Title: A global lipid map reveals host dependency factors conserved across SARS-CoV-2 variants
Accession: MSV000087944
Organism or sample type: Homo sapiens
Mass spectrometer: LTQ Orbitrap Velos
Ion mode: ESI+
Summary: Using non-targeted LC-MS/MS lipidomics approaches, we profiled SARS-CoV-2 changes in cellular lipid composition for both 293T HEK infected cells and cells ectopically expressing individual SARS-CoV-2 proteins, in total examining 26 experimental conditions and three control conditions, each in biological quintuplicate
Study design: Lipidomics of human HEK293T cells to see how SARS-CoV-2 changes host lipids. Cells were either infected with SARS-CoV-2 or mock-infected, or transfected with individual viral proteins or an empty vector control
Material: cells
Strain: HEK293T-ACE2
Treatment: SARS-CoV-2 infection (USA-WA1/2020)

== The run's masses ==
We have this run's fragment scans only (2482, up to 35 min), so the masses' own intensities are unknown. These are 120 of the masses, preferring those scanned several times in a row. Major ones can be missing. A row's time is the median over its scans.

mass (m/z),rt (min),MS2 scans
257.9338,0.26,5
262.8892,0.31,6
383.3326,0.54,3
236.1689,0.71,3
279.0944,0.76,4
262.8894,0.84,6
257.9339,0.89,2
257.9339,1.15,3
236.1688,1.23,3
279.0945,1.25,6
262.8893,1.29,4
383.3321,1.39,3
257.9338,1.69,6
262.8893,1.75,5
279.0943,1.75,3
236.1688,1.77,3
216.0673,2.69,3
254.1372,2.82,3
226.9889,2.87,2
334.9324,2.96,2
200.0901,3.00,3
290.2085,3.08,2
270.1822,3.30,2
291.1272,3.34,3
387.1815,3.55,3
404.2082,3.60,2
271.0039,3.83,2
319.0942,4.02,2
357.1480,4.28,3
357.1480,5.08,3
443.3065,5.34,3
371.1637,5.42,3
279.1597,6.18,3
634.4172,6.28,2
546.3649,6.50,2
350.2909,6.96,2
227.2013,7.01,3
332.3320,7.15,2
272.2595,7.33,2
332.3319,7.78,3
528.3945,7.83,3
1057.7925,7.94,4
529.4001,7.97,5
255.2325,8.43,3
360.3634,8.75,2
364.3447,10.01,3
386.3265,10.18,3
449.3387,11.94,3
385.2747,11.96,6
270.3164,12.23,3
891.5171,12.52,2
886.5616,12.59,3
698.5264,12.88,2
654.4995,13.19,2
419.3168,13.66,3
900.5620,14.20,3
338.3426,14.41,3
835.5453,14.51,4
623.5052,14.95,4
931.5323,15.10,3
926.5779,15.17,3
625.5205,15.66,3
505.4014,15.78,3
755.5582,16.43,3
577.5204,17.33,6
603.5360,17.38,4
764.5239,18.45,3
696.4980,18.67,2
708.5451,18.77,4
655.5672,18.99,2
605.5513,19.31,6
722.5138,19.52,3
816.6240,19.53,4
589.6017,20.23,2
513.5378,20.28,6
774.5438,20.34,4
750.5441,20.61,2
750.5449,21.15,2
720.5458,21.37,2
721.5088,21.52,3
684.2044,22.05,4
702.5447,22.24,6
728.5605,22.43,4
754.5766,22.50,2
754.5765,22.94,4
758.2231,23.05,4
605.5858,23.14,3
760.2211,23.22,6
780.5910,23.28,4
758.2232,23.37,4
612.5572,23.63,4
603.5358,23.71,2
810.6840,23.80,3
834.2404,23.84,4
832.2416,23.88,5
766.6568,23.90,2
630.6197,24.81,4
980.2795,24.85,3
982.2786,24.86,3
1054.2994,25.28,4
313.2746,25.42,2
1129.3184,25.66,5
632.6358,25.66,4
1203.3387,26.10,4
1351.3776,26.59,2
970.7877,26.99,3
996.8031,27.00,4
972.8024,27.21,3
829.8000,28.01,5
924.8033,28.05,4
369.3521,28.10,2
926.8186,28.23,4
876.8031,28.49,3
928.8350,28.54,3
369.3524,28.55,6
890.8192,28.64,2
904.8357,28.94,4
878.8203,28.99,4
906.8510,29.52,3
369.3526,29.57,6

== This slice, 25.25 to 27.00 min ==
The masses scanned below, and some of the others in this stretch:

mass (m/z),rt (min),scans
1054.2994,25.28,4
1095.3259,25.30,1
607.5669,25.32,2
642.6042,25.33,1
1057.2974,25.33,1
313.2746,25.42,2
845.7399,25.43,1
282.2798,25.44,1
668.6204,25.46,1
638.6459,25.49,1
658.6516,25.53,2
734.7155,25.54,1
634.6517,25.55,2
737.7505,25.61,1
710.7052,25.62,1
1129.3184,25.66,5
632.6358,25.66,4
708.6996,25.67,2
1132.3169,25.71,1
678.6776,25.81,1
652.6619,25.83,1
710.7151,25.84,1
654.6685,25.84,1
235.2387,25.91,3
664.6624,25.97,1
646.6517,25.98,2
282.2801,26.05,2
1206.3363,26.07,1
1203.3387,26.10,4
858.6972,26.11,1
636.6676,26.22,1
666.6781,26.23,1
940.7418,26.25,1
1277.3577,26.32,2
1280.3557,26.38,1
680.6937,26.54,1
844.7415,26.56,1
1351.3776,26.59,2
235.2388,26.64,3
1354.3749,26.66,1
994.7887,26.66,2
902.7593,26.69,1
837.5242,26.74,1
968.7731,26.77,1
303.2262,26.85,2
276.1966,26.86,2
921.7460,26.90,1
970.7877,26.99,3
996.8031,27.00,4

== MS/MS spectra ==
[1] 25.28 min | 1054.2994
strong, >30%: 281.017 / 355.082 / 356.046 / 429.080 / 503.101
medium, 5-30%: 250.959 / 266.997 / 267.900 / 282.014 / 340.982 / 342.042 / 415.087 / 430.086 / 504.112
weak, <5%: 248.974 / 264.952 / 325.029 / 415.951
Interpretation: Reads as siloxane background ion. This scan alone may not settle the call.

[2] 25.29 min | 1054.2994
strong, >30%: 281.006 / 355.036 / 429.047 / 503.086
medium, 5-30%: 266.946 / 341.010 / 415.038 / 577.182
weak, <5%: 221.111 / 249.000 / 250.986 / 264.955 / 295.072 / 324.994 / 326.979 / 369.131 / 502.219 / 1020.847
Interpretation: Reads as siloxane background ion. This scan alone may not settle the call.

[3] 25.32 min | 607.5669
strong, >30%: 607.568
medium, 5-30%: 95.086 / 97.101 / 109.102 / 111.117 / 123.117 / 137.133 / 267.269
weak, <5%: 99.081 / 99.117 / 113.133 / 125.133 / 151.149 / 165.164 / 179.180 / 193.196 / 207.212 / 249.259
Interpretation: Composition C39H75O4+; not identified further. Likely class: Glycerolipids.
Peaks: 95.086 C7H11+; 97.101 C7H13+; 99.117 C7H15+; 109.102 C8H13+; 111.117 C8H15+; 123.117 C9H15+; 125.133 C9H17+; 137.133 C10H17+; 151.149 C11H19+; 165.164 C12H21+; 179.180 C13H23+; 249.259 C18H33+; 267.269 C18H35O+; 607.568 C39H75O4+ precursor

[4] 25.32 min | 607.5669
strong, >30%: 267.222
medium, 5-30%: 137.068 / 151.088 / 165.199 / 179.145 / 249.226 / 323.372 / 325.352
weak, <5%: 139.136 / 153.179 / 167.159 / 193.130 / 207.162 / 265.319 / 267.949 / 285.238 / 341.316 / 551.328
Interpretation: Composition C39H75O4+; not identified further. This scan alone may not settle the call. Some main peaks are unassigned, so the spectrum may be mixed.

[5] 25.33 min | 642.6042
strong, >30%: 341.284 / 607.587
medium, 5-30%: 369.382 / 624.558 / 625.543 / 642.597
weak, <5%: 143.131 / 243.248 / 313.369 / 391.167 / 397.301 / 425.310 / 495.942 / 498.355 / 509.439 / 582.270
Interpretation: Best ion formula, uncertain: C39H80NO5+.

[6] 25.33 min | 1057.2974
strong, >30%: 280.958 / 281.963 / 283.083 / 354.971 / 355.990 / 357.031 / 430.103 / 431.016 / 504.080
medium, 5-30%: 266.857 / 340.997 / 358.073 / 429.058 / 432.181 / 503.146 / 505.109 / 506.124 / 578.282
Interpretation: Reads as siloxane background ion. This scan alone may not settle the call.

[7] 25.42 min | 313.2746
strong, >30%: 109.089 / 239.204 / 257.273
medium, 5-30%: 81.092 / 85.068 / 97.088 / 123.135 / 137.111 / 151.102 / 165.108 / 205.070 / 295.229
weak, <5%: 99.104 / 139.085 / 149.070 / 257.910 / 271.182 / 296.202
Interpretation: Composition C19H37O3+; not identified further. This scan alone may not settle the call. Some main peaks are unassigned, so the spectrum may be mixed.

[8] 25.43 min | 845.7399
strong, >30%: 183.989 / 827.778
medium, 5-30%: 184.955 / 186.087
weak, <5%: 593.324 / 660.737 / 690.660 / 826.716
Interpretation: Best ion formula, uncertain: C49H100N2O6P+. The selected precursor is its M+2 isotope peak.

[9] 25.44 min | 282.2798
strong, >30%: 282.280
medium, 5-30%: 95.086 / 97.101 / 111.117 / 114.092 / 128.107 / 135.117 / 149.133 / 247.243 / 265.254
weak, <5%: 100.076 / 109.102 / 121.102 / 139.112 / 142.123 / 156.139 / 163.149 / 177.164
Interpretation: Tentatively the lipid FA 18:1 amide (C18H35NO, [M+H]+).
Peaks: 95.086 C7H11+ loss of C11H25NO; 97.101 C7H13+ loss of C11H23NO; 100.076 C5H10NO+ loss of C13H26; 109.102 C8H13+ loss of C10H23NO; 111.117 C8H15+ loss of C10H21NO; 114.092 C6H12NO+ loss of C12H24; 121.102 C9H13+; 128.107 C7H14NO+ loss of C11H22; 135.117 C10H15+; 139.112 C9H15O+ loss of C9H21N; 142.123 C8H16NO+ loss of C10H20; 149.133 C11H17+; 156.139 C9H18NO+ loss of C9H18; 247.243 C18H31+ loss of H2O + NH3; 265.254 C18H33O+ loss of NH3; 282.280 C18H36NO+ precursor

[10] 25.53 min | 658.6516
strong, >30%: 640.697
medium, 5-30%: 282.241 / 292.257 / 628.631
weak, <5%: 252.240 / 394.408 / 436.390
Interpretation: Composition C44H84NO2+; not identified further. This scan alone may not settle the call. Some main peaks are unassigned, so the spectrum may be mixed.

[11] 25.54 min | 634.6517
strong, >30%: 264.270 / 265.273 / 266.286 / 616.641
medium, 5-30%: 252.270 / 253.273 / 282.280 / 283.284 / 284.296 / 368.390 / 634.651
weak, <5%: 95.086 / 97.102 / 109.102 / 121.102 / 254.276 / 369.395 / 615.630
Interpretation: Best ion formula, uncertain: C42H84NO2+.
Peaks: 252.270 C17H34N+; 264.270 C18H34N+; 266.286 C18H36N+; 282.280 C18H36NO+; 284.296 C18H38NO+; 368.390 C24H50NO+; 616.641 C42H82NO+ loss of H2O; 634.651 C42H84NO2+ precursor
Possible structures for C42H83NO2 [M+H]+ (probability): 12% N-[(E,2S,3R)-3-hydroxyoctadec-4-en-2-yl]tetracosanamide, CCCCCCCCCCCCCC=CC(O)C(C)NC(=O)CCCCCCCCCCCCCCCCCCCCCCC; 5% CCCCCCCCCCCCCC=CC(O)CCNC(=O)CCCCCCCCCCCCCCCCCCCCCCC (in silico); 3% CCCCCCCCCCCCCC=CCC(CO)NC(=O)CCCCCCCCCCCCCCCCCCCCCCC (in silico); 80% other

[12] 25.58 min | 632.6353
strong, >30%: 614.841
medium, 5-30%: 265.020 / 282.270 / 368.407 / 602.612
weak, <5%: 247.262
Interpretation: Composition C42H82NO2+; not identified further. This scan alone may not settle the call. Some main peaks are unassigned, so the spectrum may be mixed.

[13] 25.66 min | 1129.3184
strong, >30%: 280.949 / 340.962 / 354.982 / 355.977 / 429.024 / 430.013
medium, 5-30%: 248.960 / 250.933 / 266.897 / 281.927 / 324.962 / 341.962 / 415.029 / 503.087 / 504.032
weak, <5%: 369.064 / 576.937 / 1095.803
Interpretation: Reads as siloxane background ion. This scan alone may not settle the call.

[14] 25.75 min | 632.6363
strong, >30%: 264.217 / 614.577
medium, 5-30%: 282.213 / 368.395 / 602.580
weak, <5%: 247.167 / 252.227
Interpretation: Composition C42H82NO2+; not identified further. This scan alone may not settle the call. Some main peaks are unassigned, so the spectrum may be mixed.

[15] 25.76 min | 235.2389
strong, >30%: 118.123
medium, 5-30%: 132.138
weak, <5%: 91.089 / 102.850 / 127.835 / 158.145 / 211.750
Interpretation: Best ion formula, uncertain: C12H31N2O2+.
Peaks: 118.123 C6H16NO+ loss of C6H15NO; 132.138 C7H18NO+ loss of C5H13NO

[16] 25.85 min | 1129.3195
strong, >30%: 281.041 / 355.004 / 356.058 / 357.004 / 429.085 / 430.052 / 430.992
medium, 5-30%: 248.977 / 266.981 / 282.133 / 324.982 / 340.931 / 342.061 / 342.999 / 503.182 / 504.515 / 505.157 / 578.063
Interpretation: Reads as siloxane background ion. This scan alone may not settle the call.

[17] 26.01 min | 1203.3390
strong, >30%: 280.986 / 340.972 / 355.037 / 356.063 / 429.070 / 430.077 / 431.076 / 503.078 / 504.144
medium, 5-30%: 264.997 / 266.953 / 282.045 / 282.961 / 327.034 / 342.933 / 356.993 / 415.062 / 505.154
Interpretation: Reads as siloxane background ion. This scan alone may not settle the call.

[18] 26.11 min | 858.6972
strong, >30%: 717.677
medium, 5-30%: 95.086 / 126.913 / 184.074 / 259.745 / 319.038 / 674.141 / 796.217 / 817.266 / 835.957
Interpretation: Composition C49H97NO8P+; not identified further. Likely class: Glycerophospholipids.
Peaks: 95.086 C7H11+; 184.074 C5H15NO4P+; 717.677 C47H89O4+ loss of C2H8NO4P

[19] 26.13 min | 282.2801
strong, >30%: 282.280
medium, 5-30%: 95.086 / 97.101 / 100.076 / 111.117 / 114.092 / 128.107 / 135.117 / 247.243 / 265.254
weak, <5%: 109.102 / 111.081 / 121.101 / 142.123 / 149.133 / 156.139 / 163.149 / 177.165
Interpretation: Tentatively the lipid FA 18:1 amide (C18H35NO, [M+H]+).
Peaks: 95.086 C7H11+ loss of C11H25NO; 97.101 C7H13+ loss of C11H23NO; 100.076 C5H10NO+ loss of C13H26; 109.102 C8H13+ loss of C10H23NO; 111.081 C7H11O+ loss of C11H25N; 111.117 C8H15+ loss of C10H21NO; 114.092 C6H12NO+ loss of C12H24; 121.101 C9H13+; 128.107 C7H14NO+ loss of C11H22; 135.117 C10H15+; 142.123 C8H16NO+ loss of C10H20; 149.133 C11H17+; 156.139 C9H18NO+ loss of C9H18; 247.243 C18H31+ loss of H2O + NH3; 265.254 C18H33O+ loss of NH3; 282.280 C18H36NO+ precursor

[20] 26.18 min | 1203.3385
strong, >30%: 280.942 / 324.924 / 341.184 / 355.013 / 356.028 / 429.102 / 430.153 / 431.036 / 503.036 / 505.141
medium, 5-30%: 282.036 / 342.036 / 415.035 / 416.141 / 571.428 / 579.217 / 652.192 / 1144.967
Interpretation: Reads as siloxane background ion. This scan alone may not settle the call.

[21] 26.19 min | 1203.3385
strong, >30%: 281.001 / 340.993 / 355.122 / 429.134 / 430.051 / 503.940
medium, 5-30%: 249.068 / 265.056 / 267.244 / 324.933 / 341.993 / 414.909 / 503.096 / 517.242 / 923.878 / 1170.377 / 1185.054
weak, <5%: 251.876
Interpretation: Reads as siloxane background ion. This scan alone may not settle the call.

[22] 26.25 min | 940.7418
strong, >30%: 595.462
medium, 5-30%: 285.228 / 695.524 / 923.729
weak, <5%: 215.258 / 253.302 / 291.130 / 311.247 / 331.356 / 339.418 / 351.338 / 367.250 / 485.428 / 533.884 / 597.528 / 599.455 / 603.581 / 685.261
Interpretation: Best ion formula, uncertain: C61H98NO6+. Likely class: Glycerolipids.
Peaks: 595.462 C38H61NO4+•

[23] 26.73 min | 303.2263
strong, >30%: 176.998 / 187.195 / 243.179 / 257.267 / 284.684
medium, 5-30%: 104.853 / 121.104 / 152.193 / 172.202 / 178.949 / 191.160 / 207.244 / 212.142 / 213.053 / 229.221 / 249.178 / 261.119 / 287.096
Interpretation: Best ion formula, uncertain: C13H32N2NaO4+. This ion alone may not settle the call. Some main peaks are unassigned, so the spectrum may be mixed.

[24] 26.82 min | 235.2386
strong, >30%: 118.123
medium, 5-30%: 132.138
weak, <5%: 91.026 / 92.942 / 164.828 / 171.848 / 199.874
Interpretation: Best ion formula, uncertain: C12H31N2O2+.
Peaks: 118.123 C6H16NO+ loss of C6H15NO; 132.138 C7H18NO+ loss of C5H13NO

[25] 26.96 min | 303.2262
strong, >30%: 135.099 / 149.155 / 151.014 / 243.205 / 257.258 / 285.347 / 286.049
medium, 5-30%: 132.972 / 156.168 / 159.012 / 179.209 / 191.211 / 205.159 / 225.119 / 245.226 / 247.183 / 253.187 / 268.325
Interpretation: Best ion formula, uncertain: C13H32N2NaO4+. This ion alone may not settle the call. Some main peaks are unassigned, so the spectrum may be mixed.

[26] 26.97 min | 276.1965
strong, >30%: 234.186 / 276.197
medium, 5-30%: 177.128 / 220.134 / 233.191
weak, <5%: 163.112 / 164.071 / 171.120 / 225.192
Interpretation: Composition C17H26NO2+; not identified further.
Peaks: 163.112 C11H15O+ loss of C6H11NO; 177.128 C12H17O+ loss of C5H9NO; 220.134 C13H18NO2+ loss of C4H8; 233.191 C16H25O+ loss of HNCO; 234.186 C15H24NO+ loss of C2H2O; 276.197 C17H26NO2+ precursor

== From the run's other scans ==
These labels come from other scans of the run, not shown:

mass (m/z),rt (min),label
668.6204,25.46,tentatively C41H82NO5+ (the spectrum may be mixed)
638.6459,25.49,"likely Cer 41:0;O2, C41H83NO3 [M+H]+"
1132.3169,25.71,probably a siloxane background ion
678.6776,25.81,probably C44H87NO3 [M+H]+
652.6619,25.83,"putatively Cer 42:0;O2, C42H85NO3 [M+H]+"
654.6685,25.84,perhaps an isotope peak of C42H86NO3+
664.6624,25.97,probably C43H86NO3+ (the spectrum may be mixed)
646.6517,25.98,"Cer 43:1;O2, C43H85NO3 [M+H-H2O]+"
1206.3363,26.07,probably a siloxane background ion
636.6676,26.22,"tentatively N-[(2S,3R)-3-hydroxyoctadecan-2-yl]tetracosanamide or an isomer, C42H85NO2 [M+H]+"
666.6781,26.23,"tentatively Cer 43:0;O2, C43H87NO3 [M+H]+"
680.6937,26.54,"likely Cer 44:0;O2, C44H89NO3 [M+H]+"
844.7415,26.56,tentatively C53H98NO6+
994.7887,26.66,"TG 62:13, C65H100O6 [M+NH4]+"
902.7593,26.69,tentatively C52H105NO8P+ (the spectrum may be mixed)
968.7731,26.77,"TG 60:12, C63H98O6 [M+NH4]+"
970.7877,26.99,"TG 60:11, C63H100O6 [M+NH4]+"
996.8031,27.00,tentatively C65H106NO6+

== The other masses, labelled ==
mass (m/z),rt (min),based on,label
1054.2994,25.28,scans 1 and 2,probably a siloxane background ion
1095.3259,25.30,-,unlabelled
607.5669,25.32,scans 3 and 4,C39H75O4+
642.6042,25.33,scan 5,tentatively C39H80NO5+
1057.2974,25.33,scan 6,probably a siloxane background ion
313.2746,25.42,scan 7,probably C19H37O3+ (the spectrum may be mixed)
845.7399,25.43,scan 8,perhaps an isotope peak of C49H100N2O6P+
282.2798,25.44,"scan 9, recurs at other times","tentatively FA 18:1 amide, C18H35NO [M+H]+, usually a lab contaminant (perhaps background, or a peak's tail)"
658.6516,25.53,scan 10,probably C44H84NO2+ (the spectrum may be mixed)
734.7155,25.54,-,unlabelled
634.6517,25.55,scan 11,tentatively C42H84NO2+
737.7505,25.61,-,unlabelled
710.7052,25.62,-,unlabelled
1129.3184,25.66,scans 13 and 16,probably a siloxane background ion
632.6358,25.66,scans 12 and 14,probably C42H82NO2+ (the spectrum may be mixed)
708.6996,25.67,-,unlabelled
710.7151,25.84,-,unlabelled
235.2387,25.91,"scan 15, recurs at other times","tentatively C12H31N2O2+ (perhaps background, or a peak's tail)"
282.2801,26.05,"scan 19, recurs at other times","tentatively FA 18:1 amide, C18H35NO [M+H]+, usually a lab contaminant (perhaps background, or a peak's tail)"
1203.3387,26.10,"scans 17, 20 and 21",probably a siloxane background ion
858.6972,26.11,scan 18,C49H97NO8P+
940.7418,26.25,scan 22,tentatively C61H98NO6+
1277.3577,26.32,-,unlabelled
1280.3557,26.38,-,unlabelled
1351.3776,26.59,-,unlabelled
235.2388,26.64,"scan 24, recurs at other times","tentatively C12H31N2O2+ (perhaps background, or a peak's tail)"
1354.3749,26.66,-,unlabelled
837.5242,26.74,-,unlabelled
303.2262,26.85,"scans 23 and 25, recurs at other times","tentatively C13H32N2NaO4+ (the spectrum may be mixed) (perhaps background, or a peak's tail)"
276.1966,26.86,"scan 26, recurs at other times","C17H26NO2+ (perhaps background, or a peak's tail)"
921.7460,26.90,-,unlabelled